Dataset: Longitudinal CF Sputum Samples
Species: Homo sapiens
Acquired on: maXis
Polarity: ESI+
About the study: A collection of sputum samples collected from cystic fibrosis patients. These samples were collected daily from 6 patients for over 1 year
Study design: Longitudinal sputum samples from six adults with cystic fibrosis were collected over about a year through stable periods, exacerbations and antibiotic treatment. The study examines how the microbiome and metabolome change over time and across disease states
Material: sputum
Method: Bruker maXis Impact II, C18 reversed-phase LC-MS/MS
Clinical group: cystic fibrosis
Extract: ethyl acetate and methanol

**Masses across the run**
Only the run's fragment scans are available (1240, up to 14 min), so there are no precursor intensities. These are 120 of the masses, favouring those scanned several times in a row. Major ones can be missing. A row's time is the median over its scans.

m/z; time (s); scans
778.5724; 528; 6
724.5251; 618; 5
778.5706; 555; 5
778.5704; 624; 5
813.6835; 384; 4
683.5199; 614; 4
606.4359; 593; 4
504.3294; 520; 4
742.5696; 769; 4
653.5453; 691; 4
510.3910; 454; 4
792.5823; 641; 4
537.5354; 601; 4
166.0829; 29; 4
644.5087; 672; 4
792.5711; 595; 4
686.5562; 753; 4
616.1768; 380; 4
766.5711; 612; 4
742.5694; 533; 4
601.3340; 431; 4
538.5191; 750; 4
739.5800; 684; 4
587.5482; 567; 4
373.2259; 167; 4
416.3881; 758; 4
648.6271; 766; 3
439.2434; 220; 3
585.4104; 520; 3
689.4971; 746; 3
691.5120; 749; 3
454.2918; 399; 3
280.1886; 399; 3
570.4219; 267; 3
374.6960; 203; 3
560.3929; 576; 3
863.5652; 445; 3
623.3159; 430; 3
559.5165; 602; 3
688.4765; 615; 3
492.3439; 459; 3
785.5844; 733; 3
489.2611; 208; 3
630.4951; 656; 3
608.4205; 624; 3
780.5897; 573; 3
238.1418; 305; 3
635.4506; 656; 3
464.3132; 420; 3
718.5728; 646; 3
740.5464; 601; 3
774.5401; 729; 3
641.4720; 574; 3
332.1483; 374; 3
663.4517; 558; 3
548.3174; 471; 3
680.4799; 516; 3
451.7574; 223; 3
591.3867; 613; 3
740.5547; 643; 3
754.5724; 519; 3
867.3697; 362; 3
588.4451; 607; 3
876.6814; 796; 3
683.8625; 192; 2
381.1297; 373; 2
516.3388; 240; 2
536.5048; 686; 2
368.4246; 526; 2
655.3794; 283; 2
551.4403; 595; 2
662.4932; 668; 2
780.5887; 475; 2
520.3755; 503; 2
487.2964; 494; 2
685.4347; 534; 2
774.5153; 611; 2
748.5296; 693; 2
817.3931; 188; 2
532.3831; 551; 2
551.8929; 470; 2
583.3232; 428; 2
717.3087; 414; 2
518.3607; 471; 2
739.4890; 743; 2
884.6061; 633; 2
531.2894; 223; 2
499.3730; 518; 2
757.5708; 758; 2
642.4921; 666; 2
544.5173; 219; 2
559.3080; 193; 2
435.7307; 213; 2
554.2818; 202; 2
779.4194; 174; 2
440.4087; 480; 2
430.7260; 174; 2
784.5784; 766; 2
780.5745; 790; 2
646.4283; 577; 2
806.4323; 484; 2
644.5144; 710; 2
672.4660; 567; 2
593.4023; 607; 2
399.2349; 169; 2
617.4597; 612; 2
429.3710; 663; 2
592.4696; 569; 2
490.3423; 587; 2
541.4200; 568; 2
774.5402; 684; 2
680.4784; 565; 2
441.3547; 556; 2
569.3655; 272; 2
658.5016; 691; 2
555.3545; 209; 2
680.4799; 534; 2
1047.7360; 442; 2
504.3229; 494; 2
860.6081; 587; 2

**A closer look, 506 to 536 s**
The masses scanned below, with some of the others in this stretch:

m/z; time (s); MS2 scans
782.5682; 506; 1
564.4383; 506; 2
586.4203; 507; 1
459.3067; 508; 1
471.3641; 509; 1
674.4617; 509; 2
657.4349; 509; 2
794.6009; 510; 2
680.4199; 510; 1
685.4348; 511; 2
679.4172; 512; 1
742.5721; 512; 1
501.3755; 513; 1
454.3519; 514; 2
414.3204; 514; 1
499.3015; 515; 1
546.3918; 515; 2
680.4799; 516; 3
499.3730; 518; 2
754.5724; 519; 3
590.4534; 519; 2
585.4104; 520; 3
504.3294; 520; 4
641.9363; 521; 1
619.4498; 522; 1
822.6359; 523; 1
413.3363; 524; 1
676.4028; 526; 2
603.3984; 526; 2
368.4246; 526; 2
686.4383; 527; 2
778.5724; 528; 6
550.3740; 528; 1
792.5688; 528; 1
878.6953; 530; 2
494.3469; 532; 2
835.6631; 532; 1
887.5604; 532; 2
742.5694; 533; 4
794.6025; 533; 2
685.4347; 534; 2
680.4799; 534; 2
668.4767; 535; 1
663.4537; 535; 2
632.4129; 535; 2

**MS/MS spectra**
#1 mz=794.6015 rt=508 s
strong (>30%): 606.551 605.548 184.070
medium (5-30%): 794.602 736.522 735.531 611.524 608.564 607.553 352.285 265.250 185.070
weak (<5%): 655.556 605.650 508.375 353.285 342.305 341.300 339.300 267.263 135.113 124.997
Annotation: Tentative composition C44H86NNaO7P+. Confidence 0.51.
Fragment ions: 735.531 C41H77NaO7P+ loss of C3H9N; 736.522 C40H76NNaO7P+ loss of C4H10; 794.602 C44H86NNaO7P+ precursor

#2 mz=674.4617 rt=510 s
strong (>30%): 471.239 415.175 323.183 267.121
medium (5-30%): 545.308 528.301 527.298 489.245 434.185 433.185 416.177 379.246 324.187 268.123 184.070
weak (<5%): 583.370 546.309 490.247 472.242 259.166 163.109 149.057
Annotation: [M+NH4]+ of C39H60O8, probably CC(C)(C)c1cc(CCC(=O)OCC(CO)(CO)COC(=O)CCc2cc(C(C)(C)C)c(O)c(C(C)(C)C)c2)cc(C(C)(C)C)c1O. Confidence 0.78.
Fragment ions: 267.121 C14H19O5+; 323.183 C18H27O5+; 379.246 C22H35O5+; 433.185 C23H29O8+; 489.245 C27H37O8+; 545.308 C31H45O8+; 546.309 C30H44NO8+
Possible structures for C39H60O8 [M+NH4]+ (probability): CC(C)(C)c1cc(CCC(=O)OCC(CO)(CO)COC(=O)CCc2cc(C(C)(C)C)c(O)c(C(C)(C)C)c2)cc(C(C)(C)C)c1O 78%; not listed 22%

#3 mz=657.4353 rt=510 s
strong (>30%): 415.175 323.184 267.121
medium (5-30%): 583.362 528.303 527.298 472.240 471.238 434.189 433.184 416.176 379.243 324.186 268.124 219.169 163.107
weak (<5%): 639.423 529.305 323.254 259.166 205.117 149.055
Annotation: Appears at about the same time as scan 2, and together they fit one molecule, C39H60O8, as [M+NH4]+ there and [M+H]+ here. [M+H]+ of C39H60O8; best candidate, uncertain: CC(C)(C)c1cc(CCC(=O)OCC(CO)(CO)COC(=O)CCc2cc(C(C)(C)C)c(O)c(C(C)(C)C)c2)cc(C(C)(C)C)c1O. Confidence 0.63. Likely class: Benzene and substituted derivatives.
Fragment ions: 267.121 C14H19O5+; 323.184 C18H27O5+; 415.175 C23H27O7+; 433.184 C23H29O8+; 471.238 C27H35O7+; 527.298 C31H43O7+; 583.362 C35H51O7+ loss of C4H10O
Possible structures for C39H60O8 [M+H]+ (probability): CC(C)(C)c1cc(CCC(=O)OCC(CO)(CO)COC(=O)CCc2cc(C(C)(C)C)c(O)c(C(C)(C)C)c2)cc(C(C)(C)C)c1O 63%; CC(C)(C)c1cc(CCC(=O)OCC(C)(COC(=O)CCc2cc(C(C)(C)C)c(O)c(C(C)(C)C)c2)C(O)O)cc(C(C)(C)C)c1O 7%; not listed 30%

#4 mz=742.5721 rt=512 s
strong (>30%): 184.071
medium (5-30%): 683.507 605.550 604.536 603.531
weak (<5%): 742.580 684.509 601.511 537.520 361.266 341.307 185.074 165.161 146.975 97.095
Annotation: The ion is C42H81NO7P+.

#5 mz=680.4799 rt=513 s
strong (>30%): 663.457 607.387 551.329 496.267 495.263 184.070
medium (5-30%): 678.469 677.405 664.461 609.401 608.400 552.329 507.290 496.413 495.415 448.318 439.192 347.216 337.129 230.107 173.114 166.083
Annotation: [M+NH4]+ of C42H63O4P; probably Tris(2,4-di-tert-butylphenyl)phosphate, CC(C)(C)c1ccc(OP(=O)(Oc2ccc(C(C)(C)C)cc2C(C)(C)C)Oc2ccc(C(C)(C)C)cc2C(C)(C)C)c(C(C)(C)C)c1 or a near isomer. Confidence 0.78. Likely class: Organic phosphoric acids and derivatives.
Fragment ions: 495.263 C30H40O4P+; 551.329 C34H48O4P+; 607.387 C38H56O4P+ loss of C4H11N; 609.401 C38H58O4P+ loss of C4H9N; 663.457 C42H64O4P+ loss of NH3
Possible structures for C42H63O4P [M+NH4]+ (probability): Tris(2,4-di-tert-butylphenyl)phosphate, CC(C)(C)c1ccc(OP(=O)(Oc2ccc(C(C)(C)C)cc2C(C)(C)C)Oc2ccc(C(C)(C)C)cc2C(C)(C)C)c(C(C)(C)C)c1 38%; not listed 62%

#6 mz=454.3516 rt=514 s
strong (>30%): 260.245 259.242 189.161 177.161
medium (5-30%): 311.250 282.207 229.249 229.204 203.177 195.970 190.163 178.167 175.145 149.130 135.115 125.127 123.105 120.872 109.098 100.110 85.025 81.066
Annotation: Tentative composition C26H48NO5+. Much of the strong signal is not assigned to this ion.

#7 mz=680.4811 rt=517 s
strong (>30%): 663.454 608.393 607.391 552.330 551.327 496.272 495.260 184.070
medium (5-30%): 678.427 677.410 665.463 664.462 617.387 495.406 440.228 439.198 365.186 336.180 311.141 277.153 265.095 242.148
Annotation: [M+NH4]+ of C42H63O4P, probably Tris(2,4-di-tert-butylphenyl)phosphate, CC(C)(C)c1ccc(OP(=O)(Oc2ccc(C(C)(C)C)cc2C(C)(C)C)Oc2ccc(C(C)(C)C)cc2C(C)(C)C)c(C(C)(C)C)c1. A better scan would help confirm this. Confidence 0.74.
Fragment ions: 277.153 C13H26O4P+; 495.260 C30H40O4P+; 551.327 C34H48O4P+; 607.391 C38H56O4P+ loss of C4H11N; 663.454 C42H64O4P+ loss of NH3
Possible structures for C42H63O4P [M+NH4]+ (probability): Tris(2,4-di-tert-butylphenyl)phosphate, CC(C)(C)c1ccc(OP(=O)(Oc2ccc(C(C)(C)C)cc2C(C)(C)C)Oc2ccc(C(C)(C)C)cc2C(C)(C)C)c(C(C)(C)C)c1 74%; not listed 26%

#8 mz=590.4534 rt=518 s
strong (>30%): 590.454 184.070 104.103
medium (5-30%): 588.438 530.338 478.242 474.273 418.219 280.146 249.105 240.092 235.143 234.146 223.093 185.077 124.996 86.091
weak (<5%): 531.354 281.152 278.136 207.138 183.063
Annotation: Tentative composition C32H65NO6P+. Much of the strong signal is not assigned to this ion.

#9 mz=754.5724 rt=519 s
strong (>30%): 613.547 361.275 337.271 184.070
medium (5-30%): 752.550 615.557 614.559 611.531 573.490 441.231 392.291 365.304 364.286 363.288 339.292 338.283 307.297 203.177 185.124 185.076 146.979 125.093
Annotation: Tentative composition C43H81NO7P+. Confidence 0.72.
Fragment ions: 307.297 C21H39O+; 337.271 C21H37O3+; 363.288 C23H39O3+; 364.286 C22H38NO3+; 365.304 C23H41O3+; 573.490 C37H65O4+; 614.559 C37H77NO3P+

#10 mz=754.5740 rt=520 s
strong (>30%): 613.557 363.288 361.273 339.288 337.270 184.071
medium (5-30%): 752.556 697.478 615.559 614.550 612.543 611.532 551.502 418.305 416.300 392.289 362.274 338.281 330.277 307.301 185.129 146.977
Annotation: Tentative composition C43H81NO7P+. Confidence 0.72. Likely class: Glycerophospholipids.
Fragment ions: 307.301 C21H39O+; 330.277 C22H36NO+; 337.270 C21H37O3+; 339.288 C21H39O3+; 361.273 C23H37O3+; 363.288 C23H39O3+; 392.289 C20H43NO4P+; 418.305 C22H45NO4P+; 551.502 C35H67O4+; 612.543 C37H75NO3P+; 613.557 C41H73O3+; 614.550 C40H72NO3+

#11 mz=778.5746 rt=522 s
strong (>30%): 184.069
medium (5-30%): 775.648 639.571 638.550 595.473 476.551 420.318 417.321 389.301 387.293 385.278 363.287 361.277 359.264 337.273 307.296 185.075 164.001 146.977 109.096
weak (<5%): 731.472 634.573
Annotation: Tentative composition C45H81NO7P+.

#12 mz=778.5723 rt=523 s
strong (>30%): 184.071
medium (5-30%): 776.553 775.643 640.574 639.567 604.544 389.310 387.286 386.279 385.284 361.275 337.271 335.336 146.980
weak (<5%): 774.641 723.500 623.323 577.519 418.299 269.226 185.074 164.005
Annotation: Tentative composition C45H81NO7P+. Confidence 0.75.
Fragment ions: 269.226 C20H29+; 337.271 C21H37O3+; 361.275 C23H37O3+; 385.284 C22H42O3P+; 386.279 C21H41NO3P+; 387.286 C25H39O3+; 577.519 C37H69O4+; 639.567 C43H75O3+

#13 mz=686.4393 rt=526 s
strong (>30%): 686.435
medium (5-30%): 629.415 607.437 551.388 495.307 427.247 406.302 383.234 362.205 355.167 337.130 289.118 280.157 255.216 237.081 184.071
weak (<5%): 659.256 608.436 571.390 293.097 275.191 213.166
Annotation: Tentatively the lipid PS O-30:4 (C36H64NO9P, [M+H]+). Confidence 0.53.
Fragment ions: 289.118 C13H22O5P+; 383.234 C21H36O4P+; 495.307 C24H48O8P+; 629.415 C34H62O8P+ loss of C2H3NO; 686.435 C36H65NO9P+ precursor

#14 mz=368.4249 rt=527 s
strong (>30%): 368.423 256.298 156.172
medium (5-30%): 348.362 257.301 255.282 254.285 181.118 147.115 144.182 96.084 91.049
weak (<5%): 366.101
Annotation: Tentative composition C25H54N+. A better scan would help confirm this.

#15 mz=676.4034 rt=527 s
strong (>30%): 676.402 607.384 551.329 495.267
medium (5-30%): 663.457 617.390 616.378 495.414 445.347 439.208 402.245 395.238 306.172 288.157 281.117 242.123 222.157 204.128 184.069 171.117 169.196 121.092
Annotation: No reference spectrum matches. No confident formula. Precursor loses C2H4O2 to 616.378. By mass alone: 169.196 C12H25+.

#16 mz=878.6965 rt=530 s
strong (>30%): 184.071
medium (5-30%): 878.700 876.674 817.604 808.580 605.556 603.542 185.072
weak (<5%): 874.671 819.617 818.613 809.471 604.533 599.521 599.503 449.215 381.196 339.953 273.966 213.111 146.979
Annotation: Likely the lipid PC O-44:5 (C52H96NO7P, [M+H]+). Confidence 0.75.
Fragment ions: 213.111 C11H17O4+; 878.700 C52H97NO7P+ precursor

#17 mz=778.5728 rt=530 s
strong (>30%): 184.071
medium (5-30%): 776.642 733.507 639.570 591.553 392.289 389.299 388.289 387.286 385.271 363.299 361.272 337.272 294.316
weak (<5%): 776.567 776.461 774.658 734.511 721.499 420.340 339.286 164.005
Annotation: The ion is C45H81NO7P+.

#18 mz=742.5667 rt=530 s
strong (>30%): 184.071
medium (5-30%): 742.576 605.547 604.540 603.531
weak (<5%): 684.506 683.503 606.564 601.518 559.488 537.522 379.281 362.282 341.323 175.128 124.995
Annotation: The ion is C42H81NO7P+. Confidence 0.99. Likely class: Glycerophospholipids.
Fragment ions: 601.518 C39H69O4+; 603.531 C39H71O4+; 604.540 C35H75NO4P+; 605.547 C39H73O4+; 683.503 C39H72O7P+ loss of C3H9N

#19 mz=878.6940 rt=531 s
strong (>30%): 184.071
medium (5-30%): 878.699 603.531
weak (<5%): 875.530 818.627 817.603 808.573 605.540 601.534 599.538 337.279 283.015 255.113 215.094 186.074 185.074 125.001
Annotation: Level 3: PC O-44:5 | C52H96NO7P | [M+H]+. Only the total of carbons and double bonds is known.
Fragment ions: 603.531 C39H71O4+; 878.699 C52H97NO7P+ precursor

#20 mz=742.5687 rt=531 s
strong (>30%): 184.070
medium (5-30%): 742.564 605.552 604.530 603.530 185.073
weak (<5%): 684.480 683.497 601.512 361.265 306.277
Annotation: The ion is C42H81NO7P+.

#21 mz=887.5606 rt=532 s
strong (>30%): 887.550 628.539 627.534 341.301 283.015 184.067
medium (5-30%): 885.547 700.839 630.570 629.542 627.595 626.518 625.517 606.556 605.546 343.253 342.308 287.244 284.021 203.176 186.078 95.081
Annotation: Likely formula C45H85O13P ([M+Na]+, ion C45H85NaO13P+). Confidence 0.75.

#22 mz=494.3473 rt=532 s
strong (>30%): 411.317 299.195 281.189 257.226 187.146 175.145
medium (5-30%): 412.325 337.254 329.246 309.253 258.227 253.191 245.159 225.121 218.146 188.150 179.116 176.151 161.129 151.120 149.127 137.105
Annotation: Tentative composition C28H48NO6+. A better scan would help confirm this. Much of the strong signal is not assigned to this ion.

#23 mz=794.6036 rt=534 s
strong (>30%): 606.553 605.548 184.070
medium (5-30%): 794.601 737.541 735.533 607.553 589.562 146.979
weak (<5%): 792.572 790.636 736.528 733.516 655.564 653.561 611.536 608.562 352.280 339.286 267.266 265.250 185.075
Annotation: Tentative composition C44H86NNaO7P+. Confidence 0.51.
Fragment ions: 735.533 C41H77NaO7P+ loss of C3H9N; 736.528 C40H76NNaO7P+ loss of C4H10; 737.541 C41H79NaO7P+ loss of C3H7N; 794.601 C44H86NNaO7P+ precursor

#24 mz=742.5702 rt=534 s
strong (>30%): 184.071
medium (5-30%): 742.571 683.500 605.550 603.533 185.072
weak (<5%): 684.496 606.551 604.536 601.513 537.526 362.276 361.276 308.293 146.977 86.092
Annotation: Tentative composition C42H81NO7P+.

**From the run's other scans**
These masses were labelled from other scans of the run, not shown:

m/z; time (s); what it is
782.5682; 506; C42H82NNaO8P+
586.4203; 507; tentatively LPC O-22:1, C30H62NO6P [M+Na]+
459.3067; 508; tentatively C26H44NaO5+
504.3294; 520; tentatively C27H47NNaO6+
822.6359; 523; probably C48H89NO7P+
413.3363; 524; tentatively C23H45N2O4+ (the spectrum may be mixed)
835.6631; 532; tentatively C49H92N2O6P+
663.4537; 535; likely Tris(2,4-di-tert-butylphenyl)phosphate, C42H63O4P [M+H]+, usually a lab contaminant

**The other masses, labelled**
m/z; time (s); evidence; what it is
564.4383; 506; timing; probably [M+H]+ of the molecule that gives 586.4203 (tentatively LPC O-22:1)
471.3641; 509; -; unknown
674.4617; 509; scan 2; likely CC(C)(C)c1cc(CCC(=O)OCC(CO)(CO)COC(=O)CCc2cc(C(C)(C)C)c(O)c(C(C)(C)C)c2)cc(C(C)(C)C)c1O, C39H60O8 [M+NH4]+, usually a lab contaminant
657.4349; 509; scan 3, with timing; probably [M+H]+ of the molecule that gives 674.4617 (C39H60O8), usually a lab contaminant
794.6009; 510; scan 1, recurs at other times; tentatively C44H86NNaO7P+ (perhaps background, or a peak's tail)
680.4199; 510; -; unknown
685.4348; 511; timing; probably [M+Na]+ of the molecule that gives 680.4799 (likely Tris(2,4-di-tert-butylphenyl)phosphate or an isomer), usually a lab contaminant
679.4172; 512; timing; probably [M+Na]+ of the molecule that gives 674.4617 (C39H60O8), usually a lab contaminant
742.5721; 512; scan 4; probably C42H81NO7P+
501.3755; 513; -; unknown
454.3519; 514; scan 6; tentatively C26H48NO5+ (the spectrum may be mixed)
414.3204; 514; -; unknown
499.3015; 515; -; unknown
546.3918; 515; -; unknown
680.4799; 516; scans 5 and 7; likely Tris(2,4-di-tert-butylphenyl)phosphate or an isomer, C42H63O4P [M+NH4]+, usually a lab contaminant
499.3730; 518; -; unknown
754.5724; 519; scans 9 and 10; tentatively C43H81NO7P+
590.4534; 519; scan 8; tentatively C32H65NO6P+ (the spectrum may be mixed)
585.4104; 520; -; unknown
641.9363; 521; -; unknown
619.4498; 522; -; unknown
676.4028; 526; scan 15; unknown
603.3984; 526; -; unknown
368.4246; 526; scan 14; tentatively C25H54N+
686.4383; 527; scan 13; tentatively PS O-30:4, C36H64NO9P [M+H]+
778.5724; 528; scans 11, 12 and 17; tentatively C45H81NO7P+
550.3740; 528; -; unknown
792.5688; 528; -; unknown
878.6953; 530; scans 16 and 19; likely PC O-44:5, C52H96NO7P [M+H]+
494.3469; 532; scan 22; tentatively C28H48NO6+ (the spectrum may be mixed)
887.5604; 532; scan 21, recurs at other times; probably C45H85O13P [M+Na]+ (perhaps background, or a peak's tail)
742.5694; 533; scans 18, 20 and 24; C42H81NO7P+
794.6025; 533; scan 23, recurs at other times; tentatively C44H86NNaO7P+ (perhaps background, or a peak's tail)
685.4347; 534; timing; probably [M+Na]+ of the molecule that gives 663.4537 (likely Tris(2,4-di-tert-butylphenyl)phosphate), usually a lab contaminant
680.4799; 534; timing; probably [M+NH4]+ of the molecule that gives 663.4537 (likely Tris(2,4-di-tert-butylphenyl)phosphate), usually a lab contaminant
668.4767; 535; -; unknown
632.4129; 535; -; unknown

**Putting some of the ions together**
- At 507 s, 2 masses probably come from one molecule, tentatively LPC O-22:1 (C30H62NO6P): 586.4203 [M+Na]+ and 564.4383 [M+H]+.
- At 509 s, 3 masses probably come from one molecule, likely CC(C)(C)c1cc(CCC(=O)OCC(CO)(CO)COC(=O)CCc2cc(C(C)(C)C)c(O)c(C(C)(C)C)c2)cc(C(C)(C)C)c1O (C39H60O8), usually a lab contaminant: 674.4617 [M+NH4]+, 657.4349 [M+H]+ and 679.4172 [M+Na]+.
- At 516 s, 2 masses probably come from one molecule, likely Tris(2,4-di-tert-butylphenyl)phosphate or an isomer (C42H63O4P), usually a lab contaminant: 680.4799 [M+NH4]+ and 685.4348 [M+Na]+.
- At 535 s, 3 masses probably come from one molecule, likely Tris(2,4-di-tert-butylphenyl)phosphate (C42H63O4P), usually a lab contaminant: 663.4537 [M+H]+, 685.4347 [M+Na]+ and 680.4799 [M+NH4]+.